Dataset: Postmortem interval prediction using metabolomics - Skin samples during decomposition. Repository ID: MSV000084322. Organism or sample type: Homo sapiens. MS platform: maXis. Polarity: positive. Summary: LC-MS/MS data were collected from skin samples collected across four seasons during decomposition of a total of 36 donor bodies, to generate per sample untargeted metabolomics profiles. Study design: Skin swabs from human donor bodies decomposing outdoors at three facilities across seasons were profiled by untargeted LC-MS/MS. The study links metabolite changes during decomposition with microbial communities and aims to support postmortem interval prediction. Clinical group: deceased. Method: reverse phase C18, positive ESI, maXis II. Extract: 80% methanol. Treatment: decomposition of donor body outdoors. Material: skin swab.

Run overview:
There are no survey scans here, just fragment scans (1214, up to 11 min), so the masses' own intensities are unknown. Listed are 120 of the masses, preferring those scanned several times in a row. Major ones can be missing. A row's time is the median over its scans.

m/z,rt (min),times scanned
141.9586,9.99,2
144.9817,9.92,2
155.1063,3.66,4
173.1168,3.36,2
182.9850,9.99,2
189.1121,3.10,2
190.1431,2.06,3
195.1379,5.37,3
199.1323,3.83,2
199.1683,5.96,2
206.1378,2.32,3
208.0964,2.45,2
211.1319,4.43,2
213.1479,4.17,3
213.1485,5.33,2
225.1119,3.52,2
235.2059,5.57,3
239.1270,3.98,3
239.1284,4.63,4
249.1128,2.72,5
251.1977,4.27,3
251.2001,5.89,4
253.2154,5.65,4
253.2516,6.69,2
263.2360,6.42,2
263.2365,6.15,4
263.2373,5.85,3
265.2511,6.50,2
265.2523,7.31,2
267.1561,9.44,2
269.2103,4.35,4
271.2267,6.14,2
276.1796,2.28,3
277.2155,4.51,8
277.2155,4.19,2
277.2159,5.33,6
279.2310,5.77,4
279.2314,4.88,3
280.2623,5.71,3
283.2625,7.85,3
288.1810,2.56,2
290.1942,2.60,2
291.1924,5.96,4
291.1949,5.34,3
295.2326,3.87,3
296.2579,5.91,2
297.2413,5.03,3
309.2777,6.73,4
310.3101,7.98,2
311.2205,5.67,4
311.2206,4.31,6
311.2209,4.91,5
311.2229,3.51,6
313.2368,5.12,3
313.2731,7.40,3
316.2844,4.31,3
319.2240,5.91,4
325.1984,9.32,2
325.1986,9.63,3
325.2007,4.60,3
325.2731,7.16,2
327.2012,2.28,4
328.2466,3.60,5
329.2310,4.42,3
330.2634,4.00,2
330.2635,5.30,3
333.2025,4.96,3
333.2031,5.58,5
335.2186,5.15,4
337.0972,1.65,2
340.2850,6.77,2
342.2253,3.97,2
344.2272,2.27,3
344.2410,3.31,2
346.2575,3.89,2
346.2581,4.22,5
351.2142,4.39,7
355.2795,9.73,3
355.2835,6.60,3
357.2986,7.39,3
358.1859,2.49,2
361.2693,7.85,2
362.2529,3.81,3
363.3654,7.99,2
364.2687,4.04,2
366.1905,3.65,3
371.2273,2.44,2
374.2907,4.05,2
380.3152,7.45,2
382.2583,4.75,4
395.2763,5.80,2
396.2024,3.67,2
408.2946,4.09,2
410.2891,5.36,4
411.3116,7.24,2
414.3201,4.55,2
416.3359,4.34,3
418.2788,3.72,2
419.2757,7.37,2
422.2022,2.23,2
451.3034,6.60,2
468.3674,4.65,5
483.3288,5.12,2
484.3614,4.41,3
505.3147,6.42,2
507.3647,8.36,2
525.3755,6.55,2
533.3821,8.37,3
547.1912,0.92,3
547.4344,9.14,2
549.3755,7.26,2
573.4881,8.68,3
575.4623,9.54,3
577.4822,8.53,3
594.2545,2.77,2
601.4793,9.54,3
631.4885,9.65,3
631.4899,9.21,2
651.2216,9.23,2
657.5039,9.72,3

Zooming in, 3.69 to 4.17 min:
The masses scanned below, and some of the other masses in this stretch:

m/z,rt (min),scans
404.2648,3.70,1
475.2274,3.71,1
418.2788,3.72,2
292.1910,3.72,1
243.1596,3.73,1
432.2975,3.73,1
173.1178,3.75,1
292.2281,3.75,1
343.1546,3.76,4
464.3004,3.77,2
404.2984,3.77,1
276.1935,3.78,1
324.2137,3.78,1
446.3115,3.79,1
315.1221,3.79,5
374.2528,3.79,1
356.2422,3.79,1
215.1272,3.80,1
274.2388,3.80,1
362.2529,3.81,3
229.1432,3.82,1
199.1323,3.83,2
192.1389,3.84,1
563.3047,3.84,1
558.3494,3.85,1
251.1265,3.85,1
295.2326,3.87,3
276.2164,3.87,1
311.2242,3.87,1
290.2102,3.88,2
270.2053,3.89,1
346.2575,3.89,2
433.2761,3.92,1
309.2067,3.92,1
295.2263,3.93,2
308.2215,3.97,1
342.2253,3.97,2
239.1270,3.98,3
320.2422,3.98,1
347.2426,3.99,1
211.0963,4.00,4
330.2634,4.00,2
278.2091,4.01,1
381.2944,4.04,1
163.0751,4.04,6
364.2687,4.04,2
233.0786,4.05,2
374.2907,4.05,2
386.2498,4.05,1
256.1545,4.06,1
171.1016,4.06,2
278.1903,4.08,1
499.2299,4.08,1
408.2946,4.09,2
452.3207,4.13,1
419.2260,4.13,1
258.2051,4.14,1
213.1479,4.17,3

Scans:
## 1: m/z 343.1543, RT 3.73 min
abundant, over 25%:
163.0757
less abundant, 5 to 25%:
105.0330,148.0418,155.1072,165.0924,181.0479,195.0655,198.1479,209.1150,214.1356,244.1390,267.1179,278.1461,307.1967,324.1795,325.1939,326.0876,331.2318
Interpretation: Tentative composition C20H23O5+.
Candidates for C20H22O5 [M+H]+, with the chance of each:
- 0.43 Di(propylene glycol) dibenzoate, CC(COCC(C)OC(=O)c1ccccc1)OC(=O)c1ccccc1
- 0.04 CCc1cc(C(=O)Cc2ccc3c(c2)OCCCO3)c(O)cc1OC
- 0.53 something else
Assigned peaks:
- 105.0330: C7H5O+
- 155.1072: C9H15O2+ loss of C11H8O3
- 163.0757: C10H11O2+ loss of C10H12O3
- 165.0924: C10H13O2+ loss of C10H10O3
- 181.0479: C9H9O4+ loss of C11H14O
- 195.0655: C10H11O4+ loss of C10H12O

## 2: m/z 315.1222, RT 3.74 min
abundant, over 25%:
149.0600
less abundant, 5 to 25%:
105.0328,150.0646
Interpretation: [M+H]+ of C18H18O5, probably Diethylene glycol dibenzoate, O=C(OCCOCCOC(=O)c1ccccc1)c1ccccc1. This scan alone may not settle the call.
Candidates for C18H18O5 [M+H]+, with the chance of each:
- 0.85 Diethylene glycol dibenzoate, O=C(OCCOCCOC(=O)c1ccccc1)c1ccccc1
- 0.15 something else
Assigned peaks:
- 105.0328: C7H5O+ benzoyl
- 149.0600: C9H9O2+ loss of C9H10O3

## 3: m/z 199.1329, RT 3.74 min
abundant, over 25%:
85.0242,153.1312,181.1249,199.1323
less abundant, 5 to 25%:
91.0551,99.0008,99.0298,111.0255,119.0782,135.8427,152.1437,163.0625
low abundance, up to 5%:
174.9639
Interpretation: Ion formula C11H19O3+; adduct and structure open. This scan alone may not settle the call.

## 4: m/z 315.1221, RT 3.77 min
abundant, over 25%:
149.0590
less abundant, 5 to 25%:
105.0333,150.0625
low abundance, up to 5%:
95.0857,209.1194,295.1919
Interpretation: [M+H]+ of C18H18O5, probably Diethylene glycol dibenzoate, O=C(OCCOCCOC(=O)c1ccccc1)c1ccccc1.
Candidates for C18H18O5 [M+H]+, with the chance of each:
- 0.79 Diethylene glycol dibenzoate, O=C(OCCOCCOC(=O)c1ccccc1)c1ccccc1
- 0.21 something else
Assigned peaks:
- 95.0857: C7H11+
- 105.0333: C7H5O+ benzoyl
- 149.0590: C9H9O2+ loss of C9H10O3

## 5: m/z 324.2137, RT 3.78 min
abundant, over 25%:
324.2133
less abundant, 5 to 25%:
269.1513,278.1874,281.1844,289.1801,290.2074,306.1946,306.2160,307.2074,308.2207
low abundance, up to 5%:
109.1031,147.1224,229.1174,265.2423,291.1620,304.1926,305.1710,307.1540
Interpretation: Tentative composition C16H31NNaO4+. Another ion of the same compound would help confirm this.

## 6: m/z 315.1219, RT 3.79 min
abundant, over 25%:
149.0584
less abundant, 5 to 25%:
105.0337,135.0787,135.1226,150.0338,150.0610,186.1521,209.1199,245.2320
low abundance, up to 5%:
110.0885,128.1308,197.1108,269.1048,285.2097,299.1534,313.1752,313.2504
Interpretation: Tentatively Diethylene glycol dibenzoate, O=C(OCCOCCOC(=O)c1ccccc1)c1ccccc1 or a related isomer (C18H18O5, [M+H]+).
Candidates for C18H18O5 [M+H]+, with the chance of each:
- 0.48 Diethylene glycol dibenzoate, O=C(OCCOCCOC(=O)c1ccccc1)c1ccccc1
- 0.52 something else
Assigned peaks:
- 105.0337: C7H5O+
- 149.0584: C9H9O2+ loss of C9H10O3

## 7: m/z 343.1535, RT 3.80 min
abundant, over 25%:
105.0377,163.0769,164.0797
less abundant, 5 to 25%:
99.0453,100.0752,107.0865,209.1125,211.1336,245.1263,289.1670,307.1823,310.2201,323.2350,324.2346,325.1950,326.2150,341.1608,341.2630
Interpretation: [M+H]+ of C20H22O5; probably Di(propylene glycol) dibenzoate, CC(COCC(C)OC(=O)c1ccccc1)OC(=O)c1ccccc1 or a near isomer.
Candidates for C20H22O5 [M+H]+, with the chance of each:
- 0.43 Di(propylene glycol) dibenzoate, CC(COCC(C)OC(=O)c1ccccc1)OC(=O)c1ccccc1
- 0.07 3-(3-benzoyloxypropoxy)propyl benzoate, O=C(OCCCOCCCOC(=O)c1ccccc1)c1ccccc1
- 0.07 2-(2-benzoyloxypropoxy)propyl benzoate, CC(COC(=O)c1ccccc1)OCC(C)OC(=O)c1ccccc1
- 0.43 something else
Assigned peaks:
- 99.0453: C5H7O2+
- 107.0865: C8H11+
- 163.0769: C10H11O2+ loss of C10H12O3
- 211.1336: C12H19O3+ loss of C8H4O2

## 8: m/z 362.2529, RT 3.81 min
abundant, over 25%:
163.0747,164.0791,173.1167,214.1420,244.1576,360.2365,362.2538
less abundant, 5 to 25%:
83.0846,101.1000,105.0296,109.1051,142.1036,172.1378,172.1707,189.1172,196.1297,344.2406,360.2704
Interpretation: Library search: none. No confident formula. Fragments with one fitting formula: 83.0846 C6H11+.

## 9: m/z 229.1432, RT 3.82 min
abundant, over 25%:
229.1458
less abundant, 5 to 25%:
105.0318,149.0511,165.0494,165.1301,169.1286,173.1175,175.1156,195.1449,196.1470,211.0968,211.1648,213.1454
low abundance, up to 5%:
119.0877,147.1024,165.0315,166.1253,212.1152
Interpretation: Tentative composition C12H21O4+. This scan alone may not settle the call.

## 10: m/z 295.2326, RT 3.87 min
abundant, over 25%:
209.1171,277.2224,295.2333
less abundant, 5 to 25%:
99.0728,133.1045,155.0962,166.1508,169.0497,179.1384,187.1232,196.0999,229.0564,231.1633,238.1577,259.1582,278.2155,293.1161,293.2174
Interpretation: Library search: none. No confident formula. Losses from the precursor: H2O to 277.2224.

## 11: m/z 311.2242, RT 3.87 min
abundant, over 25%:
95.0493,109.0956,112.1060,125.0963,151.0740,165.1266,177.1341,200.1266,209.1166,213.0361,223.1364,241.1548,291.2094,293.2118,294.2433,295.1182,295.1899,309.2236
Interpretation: Tentative composition C18H31O4+. This scan alone may not settle the call.

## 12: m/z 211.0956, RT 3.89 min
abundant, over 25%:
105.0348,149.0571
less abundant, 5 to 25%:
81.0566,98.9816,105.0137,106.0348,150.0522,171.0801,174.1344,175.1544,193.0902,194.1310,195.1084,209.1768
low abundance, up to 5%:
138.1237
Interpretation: Ion formula C11H15O4+; adduct and structure open. This scan alone may not settle the call. Much of the strong signal is not assigned to this ion.

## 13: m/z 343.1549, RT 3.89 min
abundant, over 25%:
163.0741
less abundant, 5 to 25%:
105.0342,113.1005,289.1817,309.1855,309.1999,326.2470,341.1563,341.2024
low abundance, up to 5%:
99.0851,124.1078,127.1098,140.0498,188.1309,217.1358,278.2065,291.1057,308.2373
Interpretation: [M+H]+ of C20H22O5; probably Di(propylene glycol) dibenzoate, CC(COCC(C)OC(=O)c1ccccc1)OC(=O)c1ccccc1 or a near isomer.
Candidates for C20H22O5 [M+H]+, with the chance of each:
- 0.43 Di(propylene glycol) dibenzoate, CC(COCC(C)OC(=O)c1ccccc1)OC(=O)c1ccccc1
- 0.05 2-(2-benzoyloxypropoxy)propyl benzoate, CC(COC(=O)c1ccccc1)OCC(C)OC(=O)c1ccccc1
- 0.04 3-(3-benzoyloxypropoxy)propyl benzoate, O=C(OCCCOCCCOC(=O)c1ccccc1)c1ccccc1
- 0.48 something else
Assigned peaks:
- 105.0342: C7H5O+
- 163.0741: C10H11O2+ loss of C10H12O3

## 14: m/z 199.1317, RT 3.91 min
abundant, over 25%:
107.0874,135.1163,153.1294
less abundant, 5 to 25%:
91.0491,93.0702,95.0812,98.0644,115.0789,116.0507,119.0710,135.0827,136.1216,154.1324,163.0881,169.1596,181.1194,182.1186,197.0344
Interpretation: C11H19O3+; most likely C11H18O3 as [M+H]+. No structure assigned.

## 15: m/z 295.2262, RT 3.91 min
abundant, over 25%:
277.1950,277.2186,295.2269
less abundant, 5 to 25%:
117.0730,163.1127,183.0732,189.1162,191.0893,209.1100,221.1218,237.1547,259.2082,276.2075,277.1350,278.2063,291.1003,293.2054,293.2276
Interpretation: Tentative composition C18H31O3+.

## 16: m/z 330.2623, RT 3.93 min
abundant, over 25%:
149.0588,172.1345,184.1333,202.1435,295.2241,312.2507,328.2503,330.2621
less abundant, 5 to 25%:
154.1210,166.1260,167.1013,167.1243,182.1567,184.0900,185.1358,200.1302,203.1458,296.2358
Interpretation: Ion formula C18H36NO4+; adduct and structure open.
Assigned peaks:
- 149.0588: C9H9O2+
- 154.1210: C9H16NO+ loss of C9H20O3
- 172.1345: C9H18NO2+ loss of C9H18O2
- 184.1333: C10H18NO2+ loss of C8H18O2
- 200.1302: C10H18NO3+ loss of C8H18O
- 202.1435: C10H20NO3+ loss of C8H16O
- 295.2241: C18H31O3+ loss of H2O + NH3
- 312.2507: C18H34NO3+ loss of H2O
- 330.2621: C18H36NO4+ (precursor)

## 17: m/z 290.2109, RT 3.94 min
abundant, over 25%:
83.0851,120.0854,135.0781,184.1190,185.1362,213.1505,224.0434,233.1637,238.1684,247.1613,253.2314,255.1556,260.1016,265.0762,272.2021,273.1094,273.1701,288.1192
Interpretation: Tentative composition C18H28NO2+. Much of the strong signal is not assigned to this ion.

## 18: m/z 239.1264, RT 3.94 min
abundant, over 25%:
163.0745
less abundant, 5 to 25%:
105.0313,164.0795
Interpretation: C13H19O4+; most likely C13H18O4 as [M+H]+. No structure assigned. Likely class: Benzene and substituted derivatives. This scan alone may not settle the call.
Candidates for C13H18O4 [M+H]+, with the chance of each:
- 0.17 1-(2-hydroxypropoxy)propan-2-yl benzoate, CC(O)COCC(C)OC(=O)c1ccccc1
- 0.08 1-(1-hydroxypropan-2-yloxy)propan-2-yl benzoate, CC(CO)OCC(C)OC(=O)c1ccccc1
- 0.08 2-(2-hydroxypropoxy)propyl benzoate, CC(O)COC(C)COC(=O)c1ccccc1
- 0.05 3-(3-hydroxypropoxy)propyl benzoate, O=C(OCCCOCCCO)c1ccccc1
- 0.04 2-(1-hydroxypropan-2-yloxy)propyl benzoate, CC(CO)OC(C)COC(=O)c1ccccc1
- 0.58 something else
Assigned peaks:
- 163.0745: C10H11O2+ loss of C3H8O2

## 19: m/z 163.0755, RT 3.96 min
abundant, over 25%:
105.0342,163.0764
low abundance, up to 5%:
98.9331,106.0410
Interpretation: C10H11O2+; most likely C10H10O2 as [M+H]+. No structure assigned.
Assigned peaks:
- 105.0342: C7H5O+ loss of C3H6O
- 163.0764: C10H11O2+ (precursor)

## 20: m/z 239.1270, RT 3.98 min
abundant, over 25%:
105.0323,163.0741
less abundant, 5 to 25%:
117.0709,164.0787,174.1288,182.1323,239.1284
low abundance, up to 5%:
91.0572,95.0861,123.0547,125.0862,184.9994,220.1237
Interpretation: C13H19O4+; most likely C13H18O4 as [M+H]+. No structure assigned. Likely class: Benzene and substituted derivatives. This scan alone may not settle the call.
Candidates for C13H18O4 [M+H]+, with the chance of each:
- 0.17 1-(2-hydroxypropoxy)propan-2-yl benzoate, CC(O)COCC(C)OC(=O)c1ccccc1
- 0.08 1-(1-hydroxypropan-2-yloxy)propan-2-yl benzoate, CC(CO)OCC(C)OC(=O)c1ccccc1
- 0.08 2-(2-hydroxypropoxy)propyl benzoate, CC(O)COC(C)COC(=O)c1ccccc1
- 0.05 3-(3-hydroxypropoxy)propyl benzoate, O=C(OCCCOCCCO)c1ccccc1
- 0.04 2-(1-hydroxypropan-2-yloxy)propyl benzoate, CC(CO)OC(C)COC(=O)c1ccccc1
- 0.58 something else
Assigned peaks:
- 95.0861: C7H11+ loss of C6H8O4
- 105.0323: C7H5O+ loss of C6H14O3
- 117.0709: C9H9+ loss of C4H10O4
- 163.0741: C10H11O2+ loss of C3H8O2
- 239.1284: C13H19O4+ (precursor)

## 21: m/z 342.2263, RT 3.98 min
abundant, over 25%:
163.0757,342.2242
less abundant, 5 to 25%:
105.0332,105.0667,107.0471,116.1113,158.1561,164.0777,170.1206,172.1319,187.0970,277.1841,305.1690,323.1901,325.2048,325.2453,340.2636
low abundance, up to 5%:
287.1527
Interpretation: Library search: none. Tentative formulas, best first: C18H32NO5+, score 0.35.

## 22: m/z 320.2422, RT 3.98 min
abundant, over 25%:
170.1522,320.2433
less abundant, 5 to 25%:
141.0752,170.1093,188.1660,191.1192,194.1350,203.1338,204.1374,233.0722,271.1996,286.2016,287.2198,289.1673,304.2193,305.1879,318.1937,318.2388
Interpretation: [M+H]+ of C16H33NO5; best candidate, uncertain: N-[2-[2-[2-(2-hydroxyethoxy)ethoxy]ethoxy]ethyl]octanamide, CCCCCCCC(=O)NCCOCCOCCOCCO. This scan alone may not settle the call.
Candidates for C16H33NO5 [M+H]+, with the chance of each:
- 0.55 N-[2-[2-[2-(2-hydroxyethoxy)ethoxy]ethoxy]ethyl]octanamide, CCCCCCCC(=O)NCCOCCOCCOCCO
- 0.45 something else
Assigned peaks:
- 170.1522: C10H20NO+ loss of C6H14O4
- 188.1660: C10H22NO2+ loss of C6H12O3
- 204.1374: C13H18NO+
- 286.2016: C15H28NO4+

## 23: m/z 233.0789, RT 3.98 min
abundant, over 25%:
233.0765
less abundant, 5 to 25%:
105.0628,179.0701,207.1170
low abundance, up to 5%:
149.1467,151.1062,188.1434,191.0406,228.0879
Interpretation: Tentative composition C11H14NaO4+. Another ion of the same compound would help confirm this.

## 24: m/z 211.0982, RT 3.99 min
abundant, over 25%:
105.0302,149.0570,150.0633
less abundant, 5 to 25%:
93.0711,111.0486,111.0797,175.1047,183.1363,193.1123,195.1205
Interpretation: Ion formula C11H15O4+; adduct and structure open. This scan alone may not settle the call. Much of the strong signal is not assigned to this ion.

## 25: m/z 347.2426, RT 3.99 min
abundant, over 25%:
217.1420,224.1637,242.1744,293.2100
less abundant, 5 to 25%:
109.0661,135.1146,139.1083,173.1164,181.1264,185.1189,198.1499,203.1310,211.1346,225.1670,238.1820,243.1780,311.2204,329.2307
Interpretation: Tentative composition C18H35O6+. The call may need more than this one scan.

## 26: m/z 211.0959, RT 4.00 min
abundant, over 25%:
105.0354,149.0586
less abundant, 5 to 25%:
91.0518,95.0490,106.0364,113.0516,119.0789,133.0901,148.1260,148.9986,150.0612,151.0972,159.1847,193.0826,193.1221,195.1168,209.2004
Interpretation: [M+H]+ of C11H14O4, probably 2-(2-Hydroxyethoxy)ethyl benzoate, O=C(OCCOCCO)c1ccccc1. Likely class: Benzene and substituted derivatives. This scan alone may not settle the call.
Candidates for C11H14O4 [M+H]+, with the chance of each:
- 0.77 2-(2-Hydroxyethoxy)ethyl benzoate, O=C(OCCOCCO)c1ccccc1
- 0.23 something else
Assigned peaks:
- 95.0490: C6H7O+ loss of C5H8O3
- 105.0354: C7H5O+ benzoyl
- 149.0586: C9H9O2+ loss of C2H6O2

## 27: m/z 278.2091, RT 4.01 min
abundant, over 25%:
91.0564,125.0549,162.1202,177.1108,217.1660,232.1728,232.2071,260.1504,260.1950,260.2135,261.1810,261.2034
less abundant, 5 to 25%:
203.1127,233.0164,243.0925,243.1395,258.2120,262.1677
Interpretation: Tentative composition C17H28NO2+. This scan alone may not settle the call.

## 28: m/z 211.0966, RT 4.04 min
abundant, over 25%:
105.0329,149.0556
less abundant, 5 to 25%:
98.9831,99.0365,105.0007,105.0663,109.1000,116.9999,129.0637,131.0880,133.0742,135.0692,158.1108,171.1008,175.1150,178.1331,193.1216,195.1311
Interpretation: Ion formula C11H15O4+; adduct and structure open. This scan alone may not settle the call. Much of the strong signal is not assigned to this ion.

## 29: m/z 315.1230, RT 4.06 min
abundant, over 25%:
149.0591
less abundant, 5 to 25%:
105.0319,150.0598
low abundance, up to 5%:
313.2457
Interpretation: [M+H]+ of C18H18O5, probably Diethylene glycol dibenzoate, O=C(OCCOCCOC(=O)c1ccccc1)c1ccccc1. This scan alone may not settle the call.
Candidates for C18H18O5 [M+H]+, with the chance of each:
- 0.87 Diethylene glycol dibenzoate, O=C(OCCOCCOC(=O)c1ccccc1)c1ccccc1
- 0.13 something else
Assigned peaks:
- 105.0319: C7H5O+ benzoyl
- 149.0591: C9H9O2+ loss of C9H10O3

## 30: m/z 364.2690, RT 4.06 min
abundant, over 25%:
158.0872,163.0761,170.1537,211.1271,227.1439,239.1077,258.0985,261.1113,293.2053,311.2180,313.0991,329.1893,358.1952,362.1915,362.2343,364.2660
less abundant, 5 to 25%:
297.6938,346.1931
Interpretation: Tentative composition C18H38NO6+. Another ion of the same compound would help confirm this. Much of the strong signal is not assigned to this ion.

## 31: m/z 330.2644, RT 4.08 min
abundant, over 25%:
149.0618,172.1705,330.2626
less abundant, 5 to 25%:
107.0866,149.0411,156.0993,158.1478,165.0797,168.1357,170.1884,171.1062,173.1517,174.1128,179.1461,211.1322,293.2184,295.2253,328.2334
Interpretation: Ion formula C18H36NO4+; adduct and structure open. This scan alone may not settle the call.

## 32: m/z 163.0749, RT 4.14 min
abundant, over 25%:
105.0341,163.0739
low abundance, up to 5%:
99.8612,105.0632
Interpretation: C10H11O2+; most likely C10H10O2 as [M+H]+. No structure assigned.
Candidates for C10H10O2 [M+H]+, with the chance of each:
- 0.20 1-(7-methoxycyclohepta-1,3,4,6-tetraen-1-yl)ethanone, COC1=CC=C=CC=C1C(C)=O
- 0.11 Allyl benzoate, C=CCOC(=O)c1ccccc1
- 0.09 Benzoylacetone, CC(=O)CC(=O)c1ccccc1
- 0.60 something else
Assigned peaks:
- 105.0341: C7H5O+ loss of C3H6O
- 163.0739: C10H11O2+ (precursor)

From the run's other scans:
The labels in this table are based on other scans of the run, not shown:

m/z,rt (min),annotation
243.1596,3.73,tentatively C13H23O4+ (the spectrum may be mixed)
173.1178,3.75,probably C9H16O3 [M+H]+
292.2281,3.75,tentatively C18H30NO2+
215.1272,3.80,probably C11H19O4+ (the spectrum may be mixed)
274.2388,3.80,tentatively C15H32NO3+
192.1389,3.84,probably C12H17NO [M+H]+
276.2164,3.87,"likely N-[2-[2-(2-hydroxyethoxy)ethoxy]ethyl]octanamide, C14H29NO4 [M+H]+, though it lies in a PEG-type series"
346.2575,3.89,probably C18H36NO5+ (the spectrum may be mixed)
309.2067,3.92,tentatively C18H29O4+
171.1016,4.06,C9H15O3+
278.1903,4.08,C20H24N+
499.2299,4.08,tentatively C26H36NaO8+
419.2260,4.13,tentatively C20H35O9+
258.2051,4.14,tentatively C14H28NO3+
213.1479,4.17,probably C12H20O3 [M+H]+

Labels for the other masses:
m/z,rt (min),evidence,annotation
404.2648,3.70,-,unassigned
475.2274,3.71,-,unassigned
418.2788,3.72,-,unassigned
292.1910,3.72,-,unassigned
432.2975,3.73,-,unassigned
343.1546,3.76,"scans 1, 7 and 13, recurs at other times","likely Di(propylene glycol) dibenzoate or an isomer, C20H22O5 [M+H]+, usually a lab contaminant (perhaps background, or a peak's tail)"
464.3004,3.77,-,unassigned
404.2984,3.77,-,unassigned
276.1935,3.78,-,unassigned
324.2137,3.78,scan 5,tentatively C16H31NNaO4+
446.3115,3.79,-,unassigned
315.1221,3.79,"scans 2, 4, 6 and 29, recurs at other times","likely Diethylene glycol dibenzoate, C18H18O5 [M+H]+, usually a lab contaminant (perhaps background, or a peak's tail)"
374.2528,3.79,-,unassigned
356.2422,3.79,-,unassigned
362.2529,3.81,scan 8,unassigned
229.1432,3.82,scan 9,tentatively C12H21O4+
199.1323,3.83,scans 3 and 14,probably C11H18O3 [M+H]+
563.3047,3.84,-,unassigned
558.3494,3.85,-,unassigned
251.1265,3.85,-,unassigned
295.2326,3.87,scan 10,unassigned
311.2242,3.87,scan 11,tentatively C18H31O4+
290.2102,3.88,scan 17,tentatively C18H28NO2+ (the spectrum may be mixed)
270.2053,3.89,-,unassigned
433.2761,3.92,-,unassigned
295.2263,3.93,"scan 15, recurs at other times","tentatively C18H31O3+ (perhaps background, or a peak's tail)"
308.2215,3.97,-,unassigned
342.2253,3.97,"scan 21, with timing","probably [M+Na]+ of the molecule that gives 320.2422 (C16H33NO5), usually a lab contaminant"
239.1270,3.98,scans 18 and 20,probably C13H18O4 [M+H]+
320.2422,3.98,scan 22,"tentatively N-[2-[2-[2-(2-hydroxyethoxy)ethoxy]ethoxy]ethyl]octanamide, C16H33NO5 [M+H]+, usually a lab contaminant"
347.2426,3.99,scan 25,tentatively C18H35O6+
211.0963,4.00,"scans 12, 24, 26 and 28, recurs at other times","likely 2-(2-Hydroxyethoxy)ethyl benzoate, C11H14O4 [M+H]+, usually a lab contaminant (perhaps background, or a peak's tail)"
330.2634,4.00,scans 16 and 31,C18H36NO4+
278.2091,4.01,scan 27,tentatively C17H28NO2+
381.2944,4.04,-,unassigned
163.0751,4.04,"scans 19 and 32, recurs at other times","probably C10H10O2 [M+H]+ (perhaps background, or a peak's tail)"
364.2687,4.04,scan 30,"tentatively C18H38NO6+ (the spectrum may be mixed), in a PEG-type series, so probably a contaminant"
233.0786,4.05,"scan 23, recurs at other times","tentatively C11H14NaO4+ (perhaps background, or a peak's tail)"
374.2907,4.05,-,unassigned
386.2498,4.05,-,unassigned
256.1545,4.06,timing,probably [M+NH4]+ of the molecule that gives 239.1270 (C13H18O4)
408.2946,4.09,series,"likely an ethoxylated polymer, in a series 44.026 Da apart in neutral mass"
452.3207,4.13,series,"likely an ethoxylated polymer, in a series 44.026 Da apart in neutral mass"

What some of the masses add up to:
- At 3.98 min, 2 masses probably come from one molecule, C13H18O4: 239.1270 [M+H]+ and 256.1545 [M+NH4]+.
- At 3.98 min, 2 masses probably come from one molecule, tentatively N-[2-[2-[2-(2-hydroxyethoxy)ethoxy]ethoxy]ethyl]octanamide (C16H33NO5), usually a lab contaminant: 320.2422 [M+H]+ and 342.2253 [M+Na]+.